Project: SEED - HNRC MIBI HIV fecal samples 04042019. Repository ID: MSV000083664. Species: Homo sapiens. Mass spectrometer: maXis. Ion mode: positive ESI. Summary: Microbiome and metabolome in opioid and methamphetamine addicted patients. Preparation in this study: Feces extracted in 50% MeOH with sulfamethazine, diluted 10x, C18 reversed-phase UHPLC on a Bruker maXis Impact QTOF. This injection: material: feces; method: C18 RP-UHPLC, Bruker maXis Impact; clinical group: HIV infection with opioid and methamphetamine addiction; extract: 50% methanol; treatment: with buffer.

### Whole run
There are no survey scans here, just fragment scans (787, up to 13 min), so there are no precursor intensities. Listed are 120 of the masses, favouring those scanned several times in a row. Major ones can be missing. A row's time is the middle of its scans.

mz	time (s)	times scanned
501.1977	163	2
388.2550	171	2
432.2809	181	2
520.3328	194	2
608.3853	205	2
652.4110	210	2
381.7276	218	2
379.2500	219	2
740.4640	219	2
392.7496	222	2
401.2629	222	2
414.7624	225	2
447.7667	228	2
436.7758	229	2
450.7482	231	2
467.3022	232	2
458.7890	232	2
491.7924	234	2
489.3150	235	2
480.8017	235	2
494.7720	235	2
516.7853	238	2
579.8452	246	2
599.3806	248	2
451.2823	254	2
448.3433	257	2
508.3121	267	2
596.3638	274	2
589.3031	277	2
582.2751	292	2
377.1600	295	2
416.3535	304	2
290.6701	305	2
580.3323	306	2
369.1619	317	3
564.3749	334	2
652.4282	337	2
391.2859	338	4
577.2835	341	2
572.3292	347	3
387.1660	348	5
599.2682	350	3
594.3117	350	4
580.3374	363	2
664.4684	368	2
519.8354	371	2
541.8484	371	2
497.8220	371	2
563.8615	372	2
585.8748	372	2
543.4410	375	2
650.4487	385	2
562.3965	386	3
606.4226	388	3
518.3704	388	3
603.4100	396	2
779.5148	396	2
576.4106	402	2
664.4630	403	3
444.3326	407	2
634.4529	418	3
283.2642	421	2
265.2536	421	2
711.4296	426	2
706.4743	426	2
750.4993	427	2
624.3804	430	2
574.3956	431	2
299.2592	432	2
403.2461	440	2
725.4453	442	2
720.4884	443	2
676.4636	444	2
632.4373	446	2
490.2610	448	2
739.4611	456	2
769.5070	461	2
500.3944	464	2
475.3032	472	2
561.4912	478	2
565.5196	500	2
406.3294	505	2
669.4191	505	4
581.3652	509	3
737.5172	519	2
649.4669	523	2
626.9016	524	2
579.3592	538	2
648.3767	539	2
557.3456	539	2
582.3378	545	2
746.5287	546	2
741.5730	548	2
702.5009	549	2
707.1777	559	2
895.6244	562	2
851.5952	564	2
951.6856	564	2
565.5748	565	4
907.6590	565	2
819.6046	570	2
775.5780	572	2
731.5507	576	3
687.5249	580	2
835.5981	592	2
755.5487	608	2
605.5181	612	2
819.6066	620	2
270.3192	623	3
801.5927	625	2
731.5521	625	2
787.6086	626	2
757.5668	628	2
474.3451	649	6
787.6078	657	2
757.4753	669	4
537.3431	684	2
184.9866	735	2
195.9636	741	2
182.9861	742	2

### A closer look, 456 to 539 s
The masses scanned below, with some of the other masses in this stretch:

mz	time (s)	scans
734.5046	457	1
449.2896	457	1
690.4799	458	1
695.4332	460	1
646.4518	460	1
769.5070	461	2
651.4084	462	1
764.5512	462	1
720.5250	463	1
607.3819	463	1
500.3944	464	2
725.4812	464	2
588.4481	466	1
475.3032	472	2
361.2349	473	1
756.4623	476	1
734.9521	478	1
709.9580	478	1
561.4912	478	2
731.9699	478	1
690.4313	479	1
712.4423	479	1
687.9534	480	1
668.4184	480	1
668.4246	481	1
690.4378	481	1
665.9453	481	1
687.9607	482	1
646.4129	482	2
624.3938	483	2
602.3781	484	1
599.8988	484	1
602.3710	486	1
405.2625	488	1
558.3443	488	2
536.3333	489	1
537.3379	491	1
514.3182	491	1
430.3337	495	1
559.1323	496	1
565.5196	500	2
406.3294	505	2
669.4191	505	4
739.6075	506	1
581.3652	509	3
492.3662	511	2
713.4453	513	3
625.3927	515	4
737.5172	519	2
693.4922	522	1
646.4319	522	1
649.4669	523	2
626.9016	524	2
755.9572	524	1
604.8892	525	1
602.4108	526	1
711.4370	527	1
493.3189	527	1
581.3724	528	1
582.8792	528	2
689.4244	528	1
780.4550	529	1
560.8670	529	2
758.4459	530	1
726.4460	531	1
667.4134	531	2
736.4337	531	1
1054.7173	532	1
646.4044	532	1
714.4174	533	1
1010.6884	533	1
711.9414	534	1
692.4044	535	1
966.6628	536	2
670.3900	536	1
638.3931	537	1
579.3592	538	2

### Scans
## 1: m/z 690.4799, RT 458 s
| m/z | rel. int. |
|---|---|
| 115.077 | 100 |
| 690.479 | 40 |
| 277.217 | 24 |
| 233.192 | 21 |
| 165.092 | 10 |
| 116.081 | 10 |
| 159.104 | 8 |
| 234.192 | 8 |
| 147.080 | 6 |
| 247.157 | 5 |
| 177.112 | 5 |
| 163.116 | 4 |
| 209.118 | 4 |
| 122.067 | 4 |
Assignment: [M+NH4]+ of C36H64O11; best candidate, uncertain: CCCCCCCCc1ccc(OCCOCCOCCOCCOCCOCCOCCOCCOCCOC(=O)CCC)cc1. A better scan would help confirm this. Confidence 0.56.
Fragment ions:
- 115.077 = C6H11O2+
- 147.080 = C10H11O+
- 159.104 = C8H15O3+
- 165.092 = C10H13O2+
- 177.112 = C8H17O4+
- 209.118 = C12H17O3+
- 233.192 = C16H25O+
- 247.157 = C12H23O5+
- 277.217 = C18H29O2+
- 690.479 = precursor
Structure candidates, most likely first:
- CCCCCCCCc1ccc(OCCOCCOCCOCCOCCOCCOCCOCCOCCOC(=O)CCC)cc1 as [M+NH4]+ 56%
- C=COCCOCCOCCOCCOCCOCCOCCOCCOCCOCCOc1ccc(CCCCCCCC)cc1 as [M+NH4]+ 6%
- CCCCCCCCc1ccc(OCCOCCOCCOCCOCCOCCOCCOCCOCCOCCOCCN)cc1 as [M+H]+ 4%
- other 34%

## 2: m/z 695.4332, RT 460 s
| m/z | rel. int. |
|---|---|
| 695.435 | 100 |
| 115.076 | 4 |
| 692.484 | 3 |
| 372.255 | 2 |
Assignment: Elutes with scan 1, and the two masses fit one molecule, C36H64O11, as [M+NH4]+ there and [M+Na]+ here. That would make the ion C36H64NaO11+.
Fragment ions:
- 115.076 = C6H11O2+
- 695.435 = precursor

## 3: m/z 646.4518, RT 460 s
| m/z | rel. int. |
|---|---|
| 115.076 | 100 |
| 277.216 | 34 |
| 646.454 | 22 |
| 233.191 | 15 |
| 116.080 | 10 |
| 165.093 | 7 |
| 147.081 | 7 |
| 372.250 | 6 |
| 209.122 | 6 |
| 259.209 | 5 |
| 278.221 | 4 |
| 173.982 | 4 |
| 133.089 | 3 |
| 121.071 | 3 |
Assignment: [M+NH4]+ of C34H60O10; best candidate, uncertain: CCCCCCCCc1ccc(OCCOCCOCCOCCOCCOCCOCCOCCOC(=O)CCC)cc1. Confidence 0.69.
Fragment ions:
- 115.076 = C6H11O2+
- 147.081 = C10H11O+
- 165.093 = C10H13O2+
- 233.191 = C16H25O+
- 259.209 = C18H27O+
- 277.216 = C18H29O2+
- 646.454 = precursor
Structure candidates, most likely first:
- CCCCCCCCc1ccc(OCCOCCOCCOCCOCCOCCOCCOCCOC(=O)CCC)cc1 as [M+NH4]+ 69%
- CCCCCCCCc1ccc(OCCOCCOCCOCCOCCOCCOCCOCCOCCOCCN)cc1 as [M+H]+ 5%
- C=COCCOCCOCCOCCOCCOCCOCCOCCOCCOc1ccc(CCCCCCCC)cc1 as [M+NH4]+ 5%
- other 21%

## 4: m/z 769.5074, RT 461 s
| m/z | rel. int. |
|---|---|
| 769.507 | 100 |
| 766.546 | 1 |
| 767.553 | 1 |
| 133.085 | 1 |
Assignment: The ion is C40H74NaO12+. This ion alone may not settle the call.

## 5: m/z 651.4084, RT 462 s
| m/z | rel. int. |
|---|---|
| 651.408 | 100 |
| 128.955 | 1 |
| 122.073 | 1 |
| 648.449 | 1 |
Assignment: Comes out with scan 3, and together they fit one molecule, C34H60O10, as [M+NH4]+ there and [M+Na]+ here. That would make the ion C34H60NaO10+.

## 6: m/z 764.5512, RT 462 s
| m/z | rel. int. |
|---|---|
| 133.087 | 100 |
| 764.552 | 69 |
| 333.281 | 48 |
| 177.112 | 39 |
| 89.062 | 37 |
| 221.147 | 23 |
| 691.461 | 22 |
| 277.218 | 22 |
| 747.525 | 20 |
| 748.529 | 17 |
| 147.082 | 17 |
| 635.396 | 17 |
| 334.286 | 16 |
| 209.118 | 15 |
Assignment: Likely formula C40H74O12 ([M+NH4]+, ion C40H78NO12+). Confidence 0.91. Class: Benzene and substituted derivatives.
Fragment ions:
- 89.062 = C4H9O2+
- 147.082 = C10H11O+
- 177.112 = C8H17O4+
- 209.118 = C12H17O3+
- 277.218 = C18H29O2+
- 333.281 = C22H37O2+
- 691.461 = C36H67O12+ loss of C4H11N
- 747.525 = C40H75O12+ loss of NH3
- 748.529 = C39H74NO12+ loss of CH4
- 764.552 = precursor

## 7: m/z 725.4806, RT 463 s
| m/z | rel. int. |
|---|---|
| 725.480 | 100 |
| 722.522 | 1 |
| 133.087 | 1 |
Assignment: The ion is C38H70NaO11+. This ion alone may not settle the call.

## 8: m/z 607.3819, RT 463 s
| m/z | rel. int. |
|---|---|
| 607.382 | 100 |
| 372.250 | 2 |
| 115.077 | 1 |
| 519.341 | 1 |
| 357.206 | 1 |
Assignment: [M+Na]+ of C32H56O9; best candidate, uncertain: CCCCCCCCc1ccc(OCCOCCOCCOCCOCCOCCOCCOC(=O)CCC)cc1. This ion alone may not settle the call. Confidence 0.51.
Fragment ions:
- 115.077 = C6H11O2+
- 357.206 = C20H30NaO4+
- 607.382 = precursor

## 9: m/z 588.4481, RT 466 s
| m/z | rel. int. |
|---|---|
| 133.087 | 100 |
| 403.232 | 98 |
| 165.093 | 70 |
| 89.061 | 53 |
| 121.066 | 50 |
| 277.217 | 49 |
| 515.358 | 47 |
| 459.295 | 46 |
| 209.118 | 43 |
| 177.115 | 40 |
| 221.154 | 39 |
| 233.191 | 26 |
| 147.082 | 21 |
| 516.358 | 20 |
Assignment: The ion is C32H62NO8+. Confidence 0.92.
Fragment ions:
- 121.066 = C8H9O+
- 147.082 = C10H11O+
- 165.093 = C10H13O2+
- 209.118 = C12H17O3+
- 221.154 = C14H21O2+
- 233.191 = C16H25O+
- 277.217 = C18H29O2+
- 403.232 = C20H35O8+
- 459.295 = C24H43O8+
- 515.358 = C28H51O8+ loss of C4H11N
- 516.358 = C27H50NO8+ loss of C5H12

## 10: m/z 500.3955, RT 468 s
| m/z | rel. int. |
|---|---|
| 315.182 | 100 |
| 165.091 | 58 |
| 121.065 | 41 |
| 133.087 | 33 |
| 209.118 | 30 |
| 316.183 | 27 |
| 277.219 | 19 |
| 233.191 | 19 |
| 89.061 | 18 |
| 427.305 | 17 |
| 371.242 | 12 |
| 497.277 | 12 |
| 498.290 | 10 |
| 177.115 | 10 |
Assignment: Likely formula C28H50O6 ([M+NH4]+, ion C28H54NO6+). Confidence 0.98.
Fragment ions:
- 121.065 = C8H9O+
- 165.091 = C10H13O2+
- 209.118 = C12H17O3+
- 233.191 = C16H25O+
- 315.182 = C16H27O6+
- 371.242 = C20H35O6+
- 427.305 = C24H43O6+ loss of C4H11N
Structure candidates for C28H50O6 [M+NH4]+, most likely first:
- CC(C)(C)CC(C)(C)c1ccc(OCCOCCOCCOCCOCCOC(C)(C)C)cc1 (in silico) 19%
- other 81%

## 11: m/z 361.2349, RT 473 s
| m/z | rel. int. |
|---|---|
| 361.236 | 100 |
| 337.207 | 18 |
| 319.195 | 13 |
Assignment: Ion formula probably C22H33O4+. A better scan would help confirm this.

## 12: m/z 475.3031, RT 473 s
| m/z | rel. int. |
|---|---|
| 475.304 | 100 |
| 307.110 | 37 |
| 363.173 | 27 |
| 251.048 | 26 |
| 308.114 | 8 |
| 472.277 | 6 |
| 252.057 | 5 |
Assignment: Likely formula C28H43O4P ([M+H]+, ion C28H44O4P+). Confidence 0.88.
Fragment ions:
- 251.048 = C12H12O4P+
- 307.110 = C16H20O4P+
- 363.173 = C20H28O4P+
- 475.304 = precursor

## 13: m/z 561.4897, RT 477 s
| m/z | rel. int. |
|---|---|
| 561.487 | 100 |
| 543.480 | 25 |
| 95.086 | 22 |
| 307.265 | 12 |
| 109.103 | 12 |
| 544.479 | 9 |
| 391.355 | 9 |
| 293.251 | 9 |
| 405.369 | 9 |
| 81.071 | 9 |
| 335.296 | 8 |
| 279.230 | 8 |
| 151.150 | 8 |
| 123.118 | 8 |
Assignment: The ion is C36H65O4+. Confidence 0.99.
Fragment ions:
- 81.071 = C6H9+
- 95.086 = C7H11+
- 109.103 = C8H13+
- 123.118 = C9H15+
- 151.150 = C11H19+
- 293.251 = C19H33O2+
- 307.265 = C20H35O2+
- 335.296 = C22H39O2+
- 543.480 = C36H63O3+ loss of H2O
- 561.487 = precursor

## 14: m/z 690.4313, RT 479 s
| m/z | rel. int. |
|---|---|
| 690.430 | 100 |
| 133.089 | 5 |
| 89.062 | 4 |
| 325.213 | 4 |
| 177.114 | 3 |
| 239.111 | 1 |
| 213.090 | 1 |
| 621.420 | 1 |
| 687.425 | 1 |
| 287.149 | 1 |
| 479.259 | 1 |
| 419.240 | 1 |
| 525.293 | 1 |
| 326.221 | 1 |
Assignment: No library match. Formula candidates: C35H61N3NaO9+, score 0.15. Low-mass fragments fit 89.062 C4H9O2+.

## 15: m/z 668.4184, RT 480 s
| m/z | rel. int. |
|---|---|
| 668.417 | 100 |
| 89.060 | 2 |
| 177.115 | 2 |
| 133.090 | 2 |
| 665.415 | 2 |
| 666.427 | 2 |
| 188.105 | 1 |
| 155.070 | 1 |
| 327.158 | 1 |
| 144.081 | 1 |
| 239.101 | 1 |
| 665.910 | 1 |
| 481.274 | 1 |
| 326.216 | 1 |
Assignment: Ion formula probably C36H62NO8S+. A better scan would help confirm this. Confidence 0.68.
Fragment ions:
- 144.081 = C10H10N+
- 155.070 = C8H11O3+
- 327.158 = C20H23O4+
- 668.417 = precursor

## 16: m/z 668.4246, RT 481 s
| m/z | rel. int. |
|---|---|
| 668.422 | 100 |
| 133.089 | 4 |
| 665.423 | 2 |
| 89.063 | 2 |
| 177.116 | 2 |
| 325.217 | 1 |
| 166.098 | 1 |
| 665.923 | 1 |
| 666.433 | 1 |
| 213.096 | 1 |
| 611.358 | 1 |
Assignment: Ion formula probably C36H62NO8S+. A better scan would help confirm this. Confidence 0.70.
Fragment ions:
- 325.217 = C22H29O2+
- 668.422 = precursor

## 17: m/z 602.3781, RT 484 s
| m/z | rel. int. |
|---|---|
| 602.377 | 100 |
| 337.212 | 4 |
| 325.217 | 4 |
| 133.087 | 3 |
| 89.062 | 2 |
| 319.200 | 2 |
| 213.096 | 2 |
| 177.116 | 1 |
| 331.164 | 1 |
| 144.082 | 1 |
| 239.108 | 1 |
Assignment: Ion formula probably C27H56NO13+. A better scan would help confirm this. Confidence 0.80.
Fragment ions:
- 89.062 = C4H9O2+
- 213.096 = C7H17O7+
- 239.108 = C16H15O2+
- 325.217 = C22H29O2+
- 331.164 = C12H27O10+
- 602.377 = precursor

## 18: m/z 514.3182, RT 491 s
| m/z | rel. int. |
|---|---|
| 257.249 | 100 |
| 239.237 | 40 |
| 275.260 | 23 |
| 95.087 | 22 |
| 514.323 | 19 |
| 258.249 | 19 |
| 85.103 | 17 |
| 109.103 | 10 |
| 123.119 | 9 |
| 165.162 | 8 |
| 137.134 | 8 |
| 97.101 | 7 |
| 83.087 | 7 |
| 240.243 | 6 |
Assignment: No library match. Formula: undetermined. Low-mass fragments fit 137.134 C10H17+, 109.103 C8H13+, 97.101 C7H13+, 95.087 C7H11+, 85.103 C6H13+, 83.087 C6H11+.

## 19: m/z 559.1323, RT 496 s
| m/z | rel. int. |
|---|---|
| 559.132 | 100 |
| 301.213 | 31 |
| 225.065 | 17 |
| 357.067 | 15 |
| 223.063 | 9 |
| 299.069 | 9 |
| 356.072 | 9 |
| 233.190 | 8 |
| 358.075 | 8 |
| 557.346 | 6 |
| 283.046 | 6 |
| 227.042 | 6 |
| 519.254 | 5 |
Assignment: Reads as siloxane background ion. A better scan would help confirm this. Confidence 0.93.

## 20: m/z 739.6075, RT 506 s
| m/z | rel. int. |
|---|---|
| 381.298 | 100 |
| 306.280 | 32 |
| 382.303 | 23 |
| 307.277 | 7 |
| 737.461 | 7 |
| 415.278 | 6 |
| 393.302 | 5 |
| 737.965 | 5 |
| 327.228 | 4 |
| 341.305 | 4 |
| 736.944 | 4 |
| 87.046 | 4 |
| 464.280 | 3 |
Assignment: Ion formula probably C42H84NaO8+. Confidence 0.88.
Fragment ions:
- 381.298 = C21H42NaO4+

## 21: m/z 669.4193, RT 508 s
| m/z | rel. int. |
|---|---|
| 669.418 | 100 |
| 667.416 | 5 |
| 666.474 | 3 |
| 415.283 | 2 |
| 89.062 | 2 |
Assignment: Ion formula probably C34H62NaO11+. This ion alone may not settle the call.

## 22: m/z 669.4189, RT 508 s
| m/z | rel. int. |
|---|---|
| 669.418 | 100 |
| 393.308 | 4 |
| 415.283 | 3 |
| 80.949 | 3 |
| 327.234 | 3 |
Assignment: Ion formula probably C34H62NaO11+. This ion alone may not settle the call.

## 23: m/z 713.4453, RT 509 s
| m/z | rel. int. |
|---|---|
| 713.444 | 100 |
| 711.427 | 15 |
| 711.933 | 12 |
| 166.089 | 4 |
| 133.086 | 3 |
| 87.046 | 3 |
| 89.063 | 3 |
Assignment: Ion formula probably C36H66NaO12+. This ion alone may not settle the call.

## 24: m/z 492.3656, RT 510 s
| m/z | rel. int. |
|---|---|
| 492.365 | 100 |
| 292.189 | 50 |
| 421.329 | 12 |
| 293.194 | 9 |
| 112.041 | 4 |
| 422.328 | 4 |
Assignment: Likely formula C27H51NO5 ([M+Na]+, ion C27H51NNaO5+). Confidence 0.79. Class: Carboxylic acids and derivatives.
Fragment ions:
- 112.041 = C5H6NO2+
- 292.189 = C15H27NNaO3+
- 421.329 = C24H46NaO4+ loss of C3H5NO
- 492.365 = precursor

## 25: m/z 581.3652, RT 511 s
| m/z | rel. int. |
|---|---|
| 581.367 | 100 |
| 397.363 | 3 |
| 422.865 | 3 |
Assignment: Ion formula probably C30H54NaO9+. This ion alone may not settle the call.

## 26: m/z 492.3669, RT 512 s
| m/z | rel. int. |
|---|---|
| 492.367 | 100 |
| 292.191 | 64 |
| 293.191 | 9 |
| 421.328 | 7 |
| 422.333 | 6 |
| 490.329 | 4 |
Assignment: Likely formula C27H51NO5 ([M+Na]+, ion C27H51NNaO5+). Confidence 0.78. Class: Carboxylic acids and derivatives.
Fragment ions:
- 292.191 = C15H27NNaO3+
- 421.328 = C24H46NaO4+ loss of C3H5NO
- 422.333 = C25H44NO4+
- 492.367 = precursor

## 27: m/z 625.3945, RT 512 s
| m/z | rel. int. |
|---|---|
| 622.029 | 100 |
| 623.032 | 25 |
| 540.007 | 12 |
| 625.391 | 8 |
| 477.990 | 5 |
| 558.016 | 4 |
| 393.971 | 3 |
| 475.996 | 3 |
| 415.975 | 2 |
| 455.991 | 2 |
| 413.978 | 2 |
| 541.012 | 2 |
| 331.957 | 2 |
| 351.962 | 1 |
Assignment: Ion formula probably C34H57O10+. This spectrum alone may not be enough to confirm it. Much of the strong signal is not assigned to this ion.

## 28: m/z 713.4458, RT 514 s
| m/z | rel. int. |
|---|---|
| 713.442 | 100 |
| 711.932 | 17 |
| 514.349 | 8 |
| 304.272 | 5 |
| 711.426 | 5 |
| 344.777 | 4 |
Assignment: Ion formula probably C36H66NaO12+. This ion alone may not settle the call.

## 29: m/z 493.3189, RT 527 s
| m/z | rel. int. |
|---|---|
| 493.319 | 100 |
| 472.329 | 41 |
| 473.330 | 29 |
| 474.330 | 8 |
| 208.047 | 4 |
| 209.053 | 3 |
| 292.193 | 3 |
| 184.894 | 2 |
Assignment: Ion formula probably C26H46NaO7+. This ion alone may not settle the call.

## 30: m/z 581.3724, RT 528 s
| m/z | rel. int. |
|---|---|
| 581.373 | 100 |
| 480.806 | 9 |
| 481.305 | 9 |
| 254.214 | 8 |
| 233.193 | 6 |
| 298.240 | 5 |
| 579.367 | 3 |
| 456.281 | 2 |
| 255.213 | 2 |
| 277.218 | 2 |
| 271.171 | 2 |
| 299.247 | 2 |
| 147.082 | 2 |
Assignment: Ion formula probably C30H54NaO9+. This ion alone may not settle the call.

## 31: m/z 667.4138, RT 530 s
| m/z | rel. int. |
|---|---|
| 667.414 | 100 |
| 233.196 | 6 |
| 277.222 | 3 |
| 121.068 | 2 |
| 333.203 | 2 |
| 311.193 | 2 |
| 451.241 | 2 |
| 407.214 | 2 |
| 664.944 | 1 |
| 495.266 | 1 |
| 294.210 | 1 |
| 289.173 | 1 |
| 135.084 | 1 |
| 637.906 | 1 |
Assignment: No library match. Formula: undetermined.

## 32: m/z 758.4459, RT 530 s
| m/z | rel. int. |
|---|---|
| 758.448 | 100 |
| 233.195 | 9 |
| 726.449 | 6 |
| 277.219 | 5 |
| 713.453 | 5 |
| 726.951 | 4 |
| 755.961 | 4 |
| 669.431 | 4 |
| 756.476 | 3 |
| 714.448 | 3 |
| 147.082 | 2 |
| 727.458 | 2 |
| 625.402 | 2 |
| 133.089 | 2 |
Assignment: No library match. Formula: undetermined.

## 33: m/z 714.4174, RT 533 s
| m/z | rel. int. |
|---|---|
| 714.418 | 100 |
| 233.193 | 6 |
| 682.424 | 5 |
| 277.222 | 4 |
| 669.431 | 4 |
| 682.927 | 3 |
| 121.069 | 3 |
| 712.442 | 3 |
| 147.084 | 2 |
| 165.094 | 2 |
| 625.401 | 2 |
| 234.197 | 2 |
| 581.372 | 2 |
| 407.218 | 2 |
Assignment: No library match. Formula: undetermined.

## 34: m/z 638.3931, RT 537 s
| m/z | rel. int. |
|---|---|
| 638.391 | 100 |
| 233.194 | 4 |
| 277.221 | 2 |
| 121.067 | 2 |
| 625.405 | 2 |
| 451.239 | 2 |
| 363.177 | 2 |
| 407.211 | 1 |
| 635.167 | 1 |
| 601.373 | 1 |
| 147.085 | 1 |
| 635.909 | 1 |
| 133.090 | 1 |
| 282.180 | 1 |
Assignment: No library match. Formula: undetermined.

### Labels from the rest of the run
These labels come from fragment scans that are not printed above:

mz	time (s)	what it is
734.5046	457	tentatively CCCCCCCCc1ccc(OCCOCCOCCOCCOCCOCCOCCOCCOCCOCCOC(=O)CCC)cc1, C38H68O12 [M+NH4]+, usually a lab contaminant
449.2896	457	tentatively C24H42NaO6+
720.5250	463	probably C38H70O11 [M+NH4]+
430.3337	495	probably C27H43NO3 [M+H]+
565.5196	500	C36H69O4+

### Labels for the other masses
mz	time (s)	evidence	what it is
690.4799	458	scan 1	tentatively CCCCCCCCc1ccc(OCCOCCOCCOCCOCCOCCOCCOCCOCCOC(=O)CCC)cc1, C36H64O11 [M+NH4]+, usually a lab contaminant
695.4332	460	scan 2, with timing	probably [M+Na]+ of the molecule that gives 690.4799 (C36H64O11), usually a lab contaminant
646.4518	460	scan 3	tentatively CCCCCCCCc1ccc(OCCOCCOCCOCCOCCOCCOCCOCCOC(=O)CCC)cc1, C34H60O10 [M+NH4]+, usually a lab contaminant
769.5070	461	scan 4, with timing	probably [M+Na]+ of the molecule that gives 764.5512 (C40H74O12)
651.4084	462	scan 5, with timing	probably [M+Na]+ of the molecule that gives 646.4518 (C34H60O10), usually a lab contaminant
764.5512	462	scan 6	probably C40H74O12 [M+NH4]+
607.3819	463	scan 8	tentatively CCCCCCCCc1ccc(OCCOCCOCCOCCOCCOCCOCCOC(=O)CCC)cc1, C32H56O9 [M+Na]+, usually a lab contaminant
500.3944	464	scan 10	probably C28H50O6 [M+NH4]+
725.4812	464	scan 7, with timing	probably [M+Na]+ of the molecule that gives 720.5250 (C38H70O11)
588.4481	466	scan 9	C32H62NO8+
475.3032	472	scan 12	probably C28H43O4P [M+H]+
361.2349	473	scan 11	tentatively C22H33O4+
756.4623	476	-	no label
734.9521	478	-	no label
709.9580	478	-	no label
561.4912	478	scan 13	C36H65O4+
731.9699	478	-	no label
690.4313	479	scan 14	no label
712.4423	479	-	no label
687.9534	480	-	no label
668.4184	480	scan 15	tentatively C36H62NO8S+
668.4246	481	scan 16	tentatively C36H62NO8S+
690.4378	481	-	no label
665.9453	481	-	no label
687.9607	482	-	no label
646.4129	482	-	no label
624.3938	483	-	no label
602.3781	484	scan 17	tentatively C27H56NO13+
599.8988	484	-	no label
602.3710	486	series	probably a PEG-type polymer or detergent, in a series with steps of C2H4O
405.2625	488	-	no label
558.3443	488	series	probably a PEG-type polymer or detergent, in a series with steps of C2H4O
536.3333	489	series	probably a PEG-type polymer or detergent, in a series with steps of C2H4O
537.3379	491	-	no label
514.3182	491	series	probably a PEG-type polymer or detergent, in a series with steps of C2H4O
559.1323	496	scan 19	probably a siloxane background ion
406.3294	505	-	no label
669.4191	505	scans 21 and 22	tentatively C34H62NaO11+
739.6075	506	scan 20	tentatively C42H84NaO8+
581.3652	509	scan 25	tentatively C30H54NaO9+
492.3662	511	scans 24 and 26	probably C27H51NO5 [M+Na]+
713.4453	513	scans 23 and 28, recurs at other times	tentatively C36H66NaO12+ (perhaps background, or a peak's tail)
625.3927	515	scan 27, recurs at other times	tentatively C34H57O10+ (the spectrum may be mixed) (perhaps background, or a peak's tail)
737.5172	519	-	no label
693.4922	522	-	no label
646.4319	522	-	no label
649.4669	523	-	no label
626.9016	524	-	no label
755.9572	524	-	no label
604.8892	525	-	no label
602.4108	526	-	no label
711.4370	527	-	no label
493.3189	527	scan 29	tentatively C26H46NaO7+
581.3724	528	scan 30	tentatively C30H54NaO9+
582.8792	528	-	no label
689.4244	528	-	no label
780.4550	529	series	probably a PEG-type polymer or detergent, in a series with steps of C2H4O
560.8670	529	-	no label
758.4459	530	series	probably a PEG-type polymer or detergent, in a series with steps of C2H4O
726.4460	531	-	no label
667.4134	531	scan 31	no label
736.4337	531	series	probably a PEG-type polymer or detergent, in a series with steps of C2H4O
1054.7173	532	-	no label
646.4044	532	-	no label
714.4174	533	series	probably a PEG-type polymer or detergent, in a series with steps of C2H4O
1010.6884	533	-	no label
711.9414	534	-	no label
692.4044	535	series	probably a PEG-type polymer or detergent, in a series with steps of C2H4O
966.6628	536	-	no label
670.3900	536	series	probably a PEG-type polymer or detergent, in a series with steps of C2H4O
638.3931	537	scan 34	no label
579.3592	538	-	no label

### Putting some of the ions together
- At 458 s, 2 masses probably come from one molecule, tentatively CCCCCCCCc1ccc(OCCOCCOCCOCCOCCOCCOCCOCCOCCOC(=O)CCC)cc1 (C36H64O11), usually a lab contaminant: 690.4799 [M+NH4]+ and 695.4332 [M+Na]+.
- At 460 s, 2 masses probably come from one molecule, tentatively CCCCCCCCc1ccc(OCCOCCOCCOCCOCCOCCOCCOCCOC(=O)CCC)cc1 (C34H60O10), usually a lab contaminant: 646.4518 [M+NH4]+ and 651.4084 [M+Na]+.
- At 462 s, 2 masses probably come from one molecule, C40H74O12: 764.5512 [M+NH4]+ and 769.5070 [M+Na]+.
- At 463 s, 2 masses probably come from one molecule, C38H70O11: 720.5250 [M+NH4]+ and 725.4812 [M+Na]+.